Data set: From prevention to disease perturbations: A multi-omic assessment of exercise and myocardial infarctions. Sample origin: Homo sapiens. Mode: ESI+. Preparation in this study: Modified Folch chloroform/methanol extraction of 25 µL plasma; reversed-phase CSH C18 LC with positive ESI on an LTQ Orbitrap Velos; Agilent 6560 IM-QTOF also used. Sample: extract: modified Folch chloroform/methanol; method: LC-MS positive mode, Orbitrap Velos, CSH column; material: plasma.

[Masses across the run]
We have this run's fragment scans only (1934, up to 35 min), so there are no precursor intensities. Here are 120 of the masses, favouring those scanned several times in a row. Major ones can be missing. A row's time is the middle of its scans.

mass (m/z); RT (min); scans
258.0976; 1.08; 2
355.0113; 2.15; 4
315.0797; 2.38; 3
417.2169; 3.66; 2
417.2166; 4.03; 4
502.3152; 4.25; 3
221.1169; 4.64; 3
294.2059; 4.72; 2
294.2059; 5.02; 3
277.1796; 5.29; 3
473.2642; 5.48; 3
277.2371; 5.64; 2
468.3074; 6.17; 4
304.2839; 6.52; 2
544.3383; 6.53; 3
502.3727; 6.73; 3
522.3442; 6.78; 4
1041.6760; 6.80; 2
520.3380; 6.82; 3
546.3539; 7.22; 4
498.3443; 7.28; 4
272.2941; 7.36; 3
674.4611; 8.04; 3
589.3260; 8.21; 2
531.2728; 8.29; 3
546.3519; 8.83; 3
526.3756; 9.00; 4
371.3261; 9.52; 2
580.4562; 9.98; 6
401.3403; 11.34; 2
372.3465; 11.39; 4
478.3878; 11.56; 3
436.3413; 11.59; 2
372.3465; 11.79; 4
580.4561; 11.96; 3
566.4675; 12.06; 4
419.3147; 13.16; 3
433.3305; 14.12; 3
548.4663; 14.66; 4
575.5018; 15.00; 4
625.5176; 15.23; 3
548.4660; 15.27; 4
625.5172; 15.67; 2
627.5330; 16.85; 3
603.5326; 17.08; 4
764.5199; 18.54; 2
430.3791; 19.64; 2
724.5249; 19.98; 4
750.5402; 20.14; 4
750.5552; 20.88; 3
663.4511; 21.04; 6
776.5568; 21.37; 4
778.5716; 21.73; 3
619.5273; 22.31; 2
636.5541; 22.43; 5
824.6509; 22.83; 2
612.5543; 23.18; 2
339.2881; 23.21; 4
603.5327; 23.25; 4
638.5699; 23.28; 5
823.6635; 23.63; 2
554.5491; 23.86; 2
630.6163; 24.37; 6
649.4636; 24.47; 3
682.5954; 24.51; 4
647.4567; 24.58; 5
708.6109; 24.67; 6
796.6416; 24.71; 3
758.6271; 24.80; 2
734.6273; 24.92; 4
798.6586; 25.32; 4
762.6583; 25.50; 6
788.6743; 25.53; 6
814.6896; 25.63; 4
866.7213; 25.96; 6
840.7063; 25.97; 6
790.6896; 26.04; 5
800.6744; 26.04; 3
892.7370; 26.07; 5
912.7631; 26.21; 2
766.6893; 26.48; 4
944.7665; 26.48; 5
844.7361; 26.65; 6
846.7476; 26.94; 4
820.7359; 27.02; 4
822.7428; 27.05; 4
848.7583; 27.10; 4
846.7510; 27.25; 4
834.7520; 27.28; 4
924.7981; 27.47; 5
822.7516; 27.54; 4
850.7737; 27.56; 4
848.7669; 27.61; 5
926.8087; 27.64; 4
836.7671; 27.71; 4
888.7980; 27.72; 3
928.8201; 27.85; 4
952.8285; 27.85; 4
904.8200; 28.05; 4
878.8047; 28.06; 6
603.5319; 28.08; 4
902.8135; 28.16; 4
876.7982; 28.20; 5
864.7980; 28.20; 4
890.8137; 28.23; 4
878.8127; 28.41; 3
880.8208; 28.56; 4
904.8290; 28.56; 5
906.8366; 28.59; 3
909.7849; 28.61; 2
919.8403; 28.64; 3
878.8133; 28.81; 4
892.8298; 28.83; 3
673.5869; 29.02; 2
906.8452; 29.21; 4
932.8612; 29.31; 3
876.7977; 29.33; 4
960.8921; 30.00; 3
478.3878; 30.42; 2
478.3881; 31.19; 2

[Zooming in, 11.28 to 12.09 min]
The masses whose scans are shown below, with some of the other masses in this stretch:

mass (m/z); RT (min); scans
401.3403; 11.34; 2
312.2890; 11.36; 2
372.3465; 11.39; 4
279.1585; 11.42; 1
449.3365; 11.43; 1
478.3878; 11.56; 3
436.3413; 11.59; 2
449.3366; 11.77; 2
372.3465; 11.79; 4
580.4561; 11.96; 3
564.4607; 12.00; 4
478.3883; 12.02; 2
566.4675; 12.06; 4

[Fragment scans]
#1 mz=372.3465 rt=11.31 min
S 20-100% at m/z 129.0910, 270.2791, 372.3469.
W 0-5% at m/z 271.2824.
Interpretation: The ion is C22H46NO3+. This scan alone may not settle the call. Estimated probability 0.91.
Peak formulas, by exact mass: m/z 372.3469 C22H46NO3+ precursor; m/z 270.2791 C17H36NO+; m/z 129.0910 C7H13O2+

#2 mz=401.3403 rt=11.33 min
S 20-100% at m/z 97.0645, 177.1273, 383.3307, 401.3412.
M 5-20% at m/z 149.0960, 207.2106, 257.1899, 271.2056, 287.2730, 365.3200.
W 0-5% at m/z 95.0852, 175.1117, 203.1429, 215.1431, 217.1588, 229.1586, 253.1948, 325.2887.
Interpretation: [M+H]+ of C27H44O2. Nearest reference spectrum 7-alpha-hydroxy-4-cholesten-3-one, C1CC2C(C(O)CC3=CC(=O)CCC32C)C2CCC(C(C)CCCC(C)C)C12C; the fit is partial, so an isomer is as likely. The spectrum does not separate it from 7alpha-Hydroxy-4-cholesten-3-one (CC(C)CCCC(C)C1CCC2C3C(O)C=C4CC(=O)CCC4(C)C3CCC12C).
Peak formulas, by exact mass: m/z 401.3412 C27H45O2+ precursor; m/z 383.3307 C27H43O+ loss of H2O; m/z 365.3200 C27H41+ loss of 2 H2O; m/z 325.2887 C24H37+ loss of C3H8O2; m/z 287.2730 C21H35+; m/z 271.2056 C19H27O+; m/z 257.1899 C18H25O+; m/z 229.1586 C16H21O+; m/z 217.1588 C15H21O+; m/z 207.2106 C15H27+; m/z 203.1429 C14H19O+; m/z 177.1273 C12H17O+; m/z 175.1117 C12H15O+; m/z 149.0960 C10H13O+; m/z 97.0645 C6H9O+; m/z 95.0852 C7H11+

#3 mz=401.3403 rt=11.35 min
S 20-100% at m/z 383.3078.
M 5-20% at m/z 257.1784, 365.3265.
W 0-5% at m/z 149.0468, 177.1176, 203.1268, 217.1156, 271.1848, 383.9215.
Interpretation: The ion is C27H45O2+. This scan alone may not settle the call. Much of the strong signal is not assigned to this ion.

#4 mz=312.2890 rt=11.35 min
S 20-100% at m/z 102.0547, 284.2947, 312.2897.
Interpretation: Ion formula probably C19H38NO2+. This scan alone may not settle the call. Estimated probability 0.83.
Peak formulas, by exact mass: m/z 312.2897 C19H38NO2+ precursor; m/z 284.2947 C18H38NO+ loss of CO; m/z 102.0547 C4H8NO2+

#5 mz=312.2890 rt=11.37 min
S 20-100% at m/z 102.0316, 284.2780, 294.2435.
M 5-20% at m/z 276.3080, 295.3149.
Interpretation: The ion is C19H38NO2+. Much of the strong signal is not assigned to this ion.

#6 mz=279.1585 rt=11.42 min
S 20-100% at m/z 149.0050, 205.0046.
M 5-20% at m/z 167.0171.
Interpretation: The ion is C16H23O4+. This scan alone may not settle the call. Much of the strong signal is not assigned to this ion.

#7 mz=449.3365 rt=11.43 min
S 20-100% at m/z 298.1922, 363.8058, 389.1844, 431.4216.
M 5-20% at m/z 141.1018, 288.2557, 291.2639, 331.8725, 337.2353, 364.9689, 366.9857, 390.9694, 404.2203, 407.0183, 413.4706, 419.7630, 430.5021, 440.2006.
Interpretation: Ion formula probably C26H45N2O4+. This scan alone may not settle the call. Much of the strong signal is not assigned to this ion.

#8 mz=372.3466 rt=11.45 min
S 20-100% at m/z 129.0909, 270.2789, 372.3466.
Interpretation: The ion is C22H46NO3+. This scan alone may not settle the call. Estimated probability 0.92.
Peak formulas, by exact mass: m/z 372.3466 C22H46NO3+ precursor; m/z 270.2789 C17H36NO+; m/z 129.0909 C7H13O2+

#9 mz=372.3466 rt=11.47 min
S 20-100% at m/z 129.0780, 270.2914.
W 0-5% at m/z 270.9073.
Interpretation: Ion formula probably C22H46NO3+. Estimated probability 0.57.

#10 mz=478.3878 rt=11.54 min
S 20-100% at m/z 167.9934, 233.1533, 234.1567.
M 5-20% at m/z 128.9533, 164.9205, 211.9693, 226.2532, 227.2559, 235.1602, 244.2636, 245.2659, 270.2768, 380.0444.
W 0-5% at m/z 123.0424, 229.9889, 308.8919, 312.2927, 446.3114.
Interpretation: Ion formula probably C29H52NO4+. This scan alone may not settle the call.

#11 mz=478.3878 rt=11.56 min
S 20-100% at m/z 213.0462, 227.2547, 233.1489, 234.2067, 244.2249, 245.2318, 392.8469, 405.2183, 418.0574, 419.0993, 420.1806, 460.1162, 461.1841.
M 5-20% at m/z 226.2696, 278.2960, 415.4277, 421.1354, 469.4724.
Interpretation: Ion formula probably C29H52NO4+. Much of the strong signal is not assigned to this ion.

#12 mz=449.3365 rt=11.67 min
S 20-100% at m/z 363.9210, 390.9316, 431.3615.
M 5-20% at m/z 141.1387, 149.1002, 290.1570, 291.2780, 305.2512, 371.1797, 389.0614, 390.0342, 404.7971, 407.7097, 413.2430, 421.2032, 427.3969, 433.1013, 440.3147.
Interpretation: Ion formula probably C26H45N2O4+. This scan alone may not settle the call. Much of the strong signal is not assigned to this ion.

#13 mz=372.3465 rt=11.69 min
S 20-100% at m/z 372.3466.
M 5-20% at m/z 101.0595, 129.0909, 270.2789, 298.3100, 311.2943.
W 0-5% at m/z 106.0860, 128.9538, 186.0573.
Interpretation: Ion formula probably C22H46NO3+. This scan alone may not settle the call. Estimated probability 0.78.
Peak formulas, by exact mass: m/z 372.3466 C22H46NO3+ precursor; m/z 311.2943 C20H39O2+ loss of C2H7NO; m/z 298.3100 C19H40NO+ loss of C3H6O2; m/z 270.2789 C17H36NO+; m/z 129.0909 C7H13O2+; m/z 106.0860 C4H12NO2+; m/z 101.0595 C5H9O2+

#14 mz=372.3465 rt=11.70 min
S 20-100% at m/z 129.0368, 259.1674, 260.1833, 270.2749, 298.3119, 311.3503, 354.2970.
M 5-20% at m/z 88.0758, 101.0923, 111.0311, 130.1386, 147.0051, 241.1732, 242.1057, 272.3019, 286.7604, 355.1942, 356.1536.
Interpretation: Ion formula probably C22H46NO3+. Much of the strong signal is not assigned to this ion.

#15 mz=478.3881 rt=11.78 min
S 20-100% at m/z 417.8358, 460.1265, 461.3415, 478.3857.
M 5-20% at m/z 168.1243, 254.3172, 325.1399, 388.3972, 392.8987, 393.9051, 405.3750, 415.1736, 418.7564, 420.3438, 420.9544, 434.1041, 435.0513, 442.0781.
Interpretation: Ion formula probably C29H52NO4+. This scan alone may not settle the call. Much of the strong signal is not assigned to this ion.

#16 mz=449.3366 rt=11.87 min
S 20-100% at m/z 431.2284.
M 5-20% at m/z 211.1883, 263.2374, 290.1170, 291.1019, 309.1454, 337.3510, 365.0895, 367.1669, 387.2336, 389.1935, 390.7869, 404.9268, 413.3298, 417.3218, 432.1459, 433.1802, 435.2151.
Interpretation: Ion formula probably C26H45N2O4+. This scan alone may not settle the call. Much of the strong signal is not assigned to this ion.

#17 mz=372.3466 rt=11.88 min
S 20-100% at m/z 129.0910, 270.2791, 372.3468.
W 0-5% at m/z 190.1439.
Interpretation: Ion formula probably C22H46NO3+. This scan alone may not settle the call. Estimated probability 0.78.
Peak formulas, by exact mass: m/z 372.3468 C22H46NO3+ precursor; m/z 270.2791 C17H36NO+; m/z 129.0910 C7H13O2+

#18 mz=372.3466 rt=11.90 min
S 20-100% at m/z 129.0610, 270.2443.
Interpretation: Ion formula probably C22H46NO3+.

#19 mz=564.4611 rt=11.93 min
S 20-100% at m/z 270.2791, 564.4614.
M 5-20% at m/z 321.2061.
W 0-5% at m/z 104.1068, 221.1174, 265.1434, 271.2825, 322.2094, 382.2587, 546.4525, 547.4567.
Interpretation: Best formula C34H61NO5 as [M+H]+; not identified further.
Peak formulas, by exact mass: m/z 564.4614 C34H62NO5+ precursor; m/z 546.4525 C34H60NO4+ loss of H2O; m/z 382.2587 C21H36NO5+; m/z 321.2061 C19H29O4+; m/z 270.2791 C17H36NO+

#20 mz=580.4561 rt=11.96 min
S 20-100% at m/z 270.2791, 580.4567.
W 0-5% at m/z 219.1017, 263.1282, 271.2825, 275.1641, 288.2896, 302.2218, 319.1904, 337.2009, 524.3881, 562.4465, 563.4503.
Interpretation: Ion formula probably C34H62NO6+. This scan alone may not settle the call. Estimated probability 0.80.
Peak formulas, by exact mass: m/z 580.4567 C34H62NO6+ precursor; m/z 562.4465 C34H60NO5+ loss of H2O; m/z 337.2009 C19H29O5+; m/z 270.2791 C17H36NO+

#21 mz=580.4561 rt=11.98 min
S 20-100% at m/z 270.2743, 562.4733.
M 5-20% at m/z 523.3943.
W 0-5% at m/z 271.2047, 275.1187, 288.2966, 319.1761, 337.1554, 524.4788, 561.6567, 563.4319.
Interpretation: Ion formula probably C34H62NO6+. This scan alone may not settle the call.

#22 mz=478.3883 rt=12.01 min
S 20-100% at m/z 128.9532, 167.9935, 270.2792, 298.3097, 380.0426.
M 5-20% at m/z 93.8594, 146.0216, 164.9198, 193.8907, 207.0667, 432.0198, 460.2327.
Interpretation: Ion formula probably C29H52NO4+. This scan alone may not settle the call.

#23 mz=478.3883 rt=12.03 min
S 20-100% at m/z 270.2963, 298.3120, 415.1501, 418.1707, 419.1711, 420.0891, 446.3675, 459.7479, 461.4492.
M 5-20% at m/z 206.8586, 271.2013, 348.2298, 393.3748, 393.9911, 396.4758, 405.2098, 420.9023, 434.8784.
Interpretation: Ion formula probably C29H52NO4+. Much of the strong signal is not assigned to this ion.

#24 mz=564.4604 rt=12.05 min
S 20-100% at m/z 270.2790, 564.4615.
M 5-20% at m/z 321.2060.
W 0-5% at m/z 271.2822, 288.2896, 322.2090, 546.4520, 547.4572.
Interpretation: Level 4: C34H61NO5 | [M+H]+.
Peak formulas, by exact mass: m/z 564.4615 C34H62NO5+ precursor; m/z 546.4520 C34H60NO4+ loss of H2O; m/z 321.2060 C19H29O4+; m/z 270.2790 C17H36NO+

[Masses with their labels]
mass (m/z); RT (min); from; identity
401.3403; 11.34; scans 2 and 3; tentatively 7-alpha-hydroxy-4-cholesten-3-one or an isomer, C27H44O2 [M+H]+
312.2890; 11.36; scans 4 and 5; tentatively C19H38NO2+
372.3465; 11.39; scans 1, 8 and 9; probably C22H46NO3+
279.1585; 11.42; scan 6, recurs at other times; probably C16H23O4+ (the spectrum may be mixed) (perhaps background, or a peak's tail)
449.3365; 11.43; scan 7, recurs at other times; tentatively C26H45N2O4+ (the spectrum may be mixed) (perhaps background, or a peak's tail)
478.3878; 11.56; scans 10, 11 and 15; tentatively C29H52NO4+
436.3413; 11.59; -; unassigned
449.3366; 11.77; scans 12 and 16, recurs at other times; tentatively C26H45N2O4+ (the spectrum may be mixed) (perhaps background, or a peak's tail)
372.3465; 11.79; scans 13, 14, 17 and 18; tentatively C22H46NO3+
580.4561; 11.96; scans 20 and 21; tentatively C34H62NO6+
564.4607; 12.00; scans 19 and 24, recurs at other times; probably C34H61NO5 [M+H]+ (perhaps background, or a peak's tail)
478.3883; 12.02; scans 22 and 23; tentatively C29H52NO4+
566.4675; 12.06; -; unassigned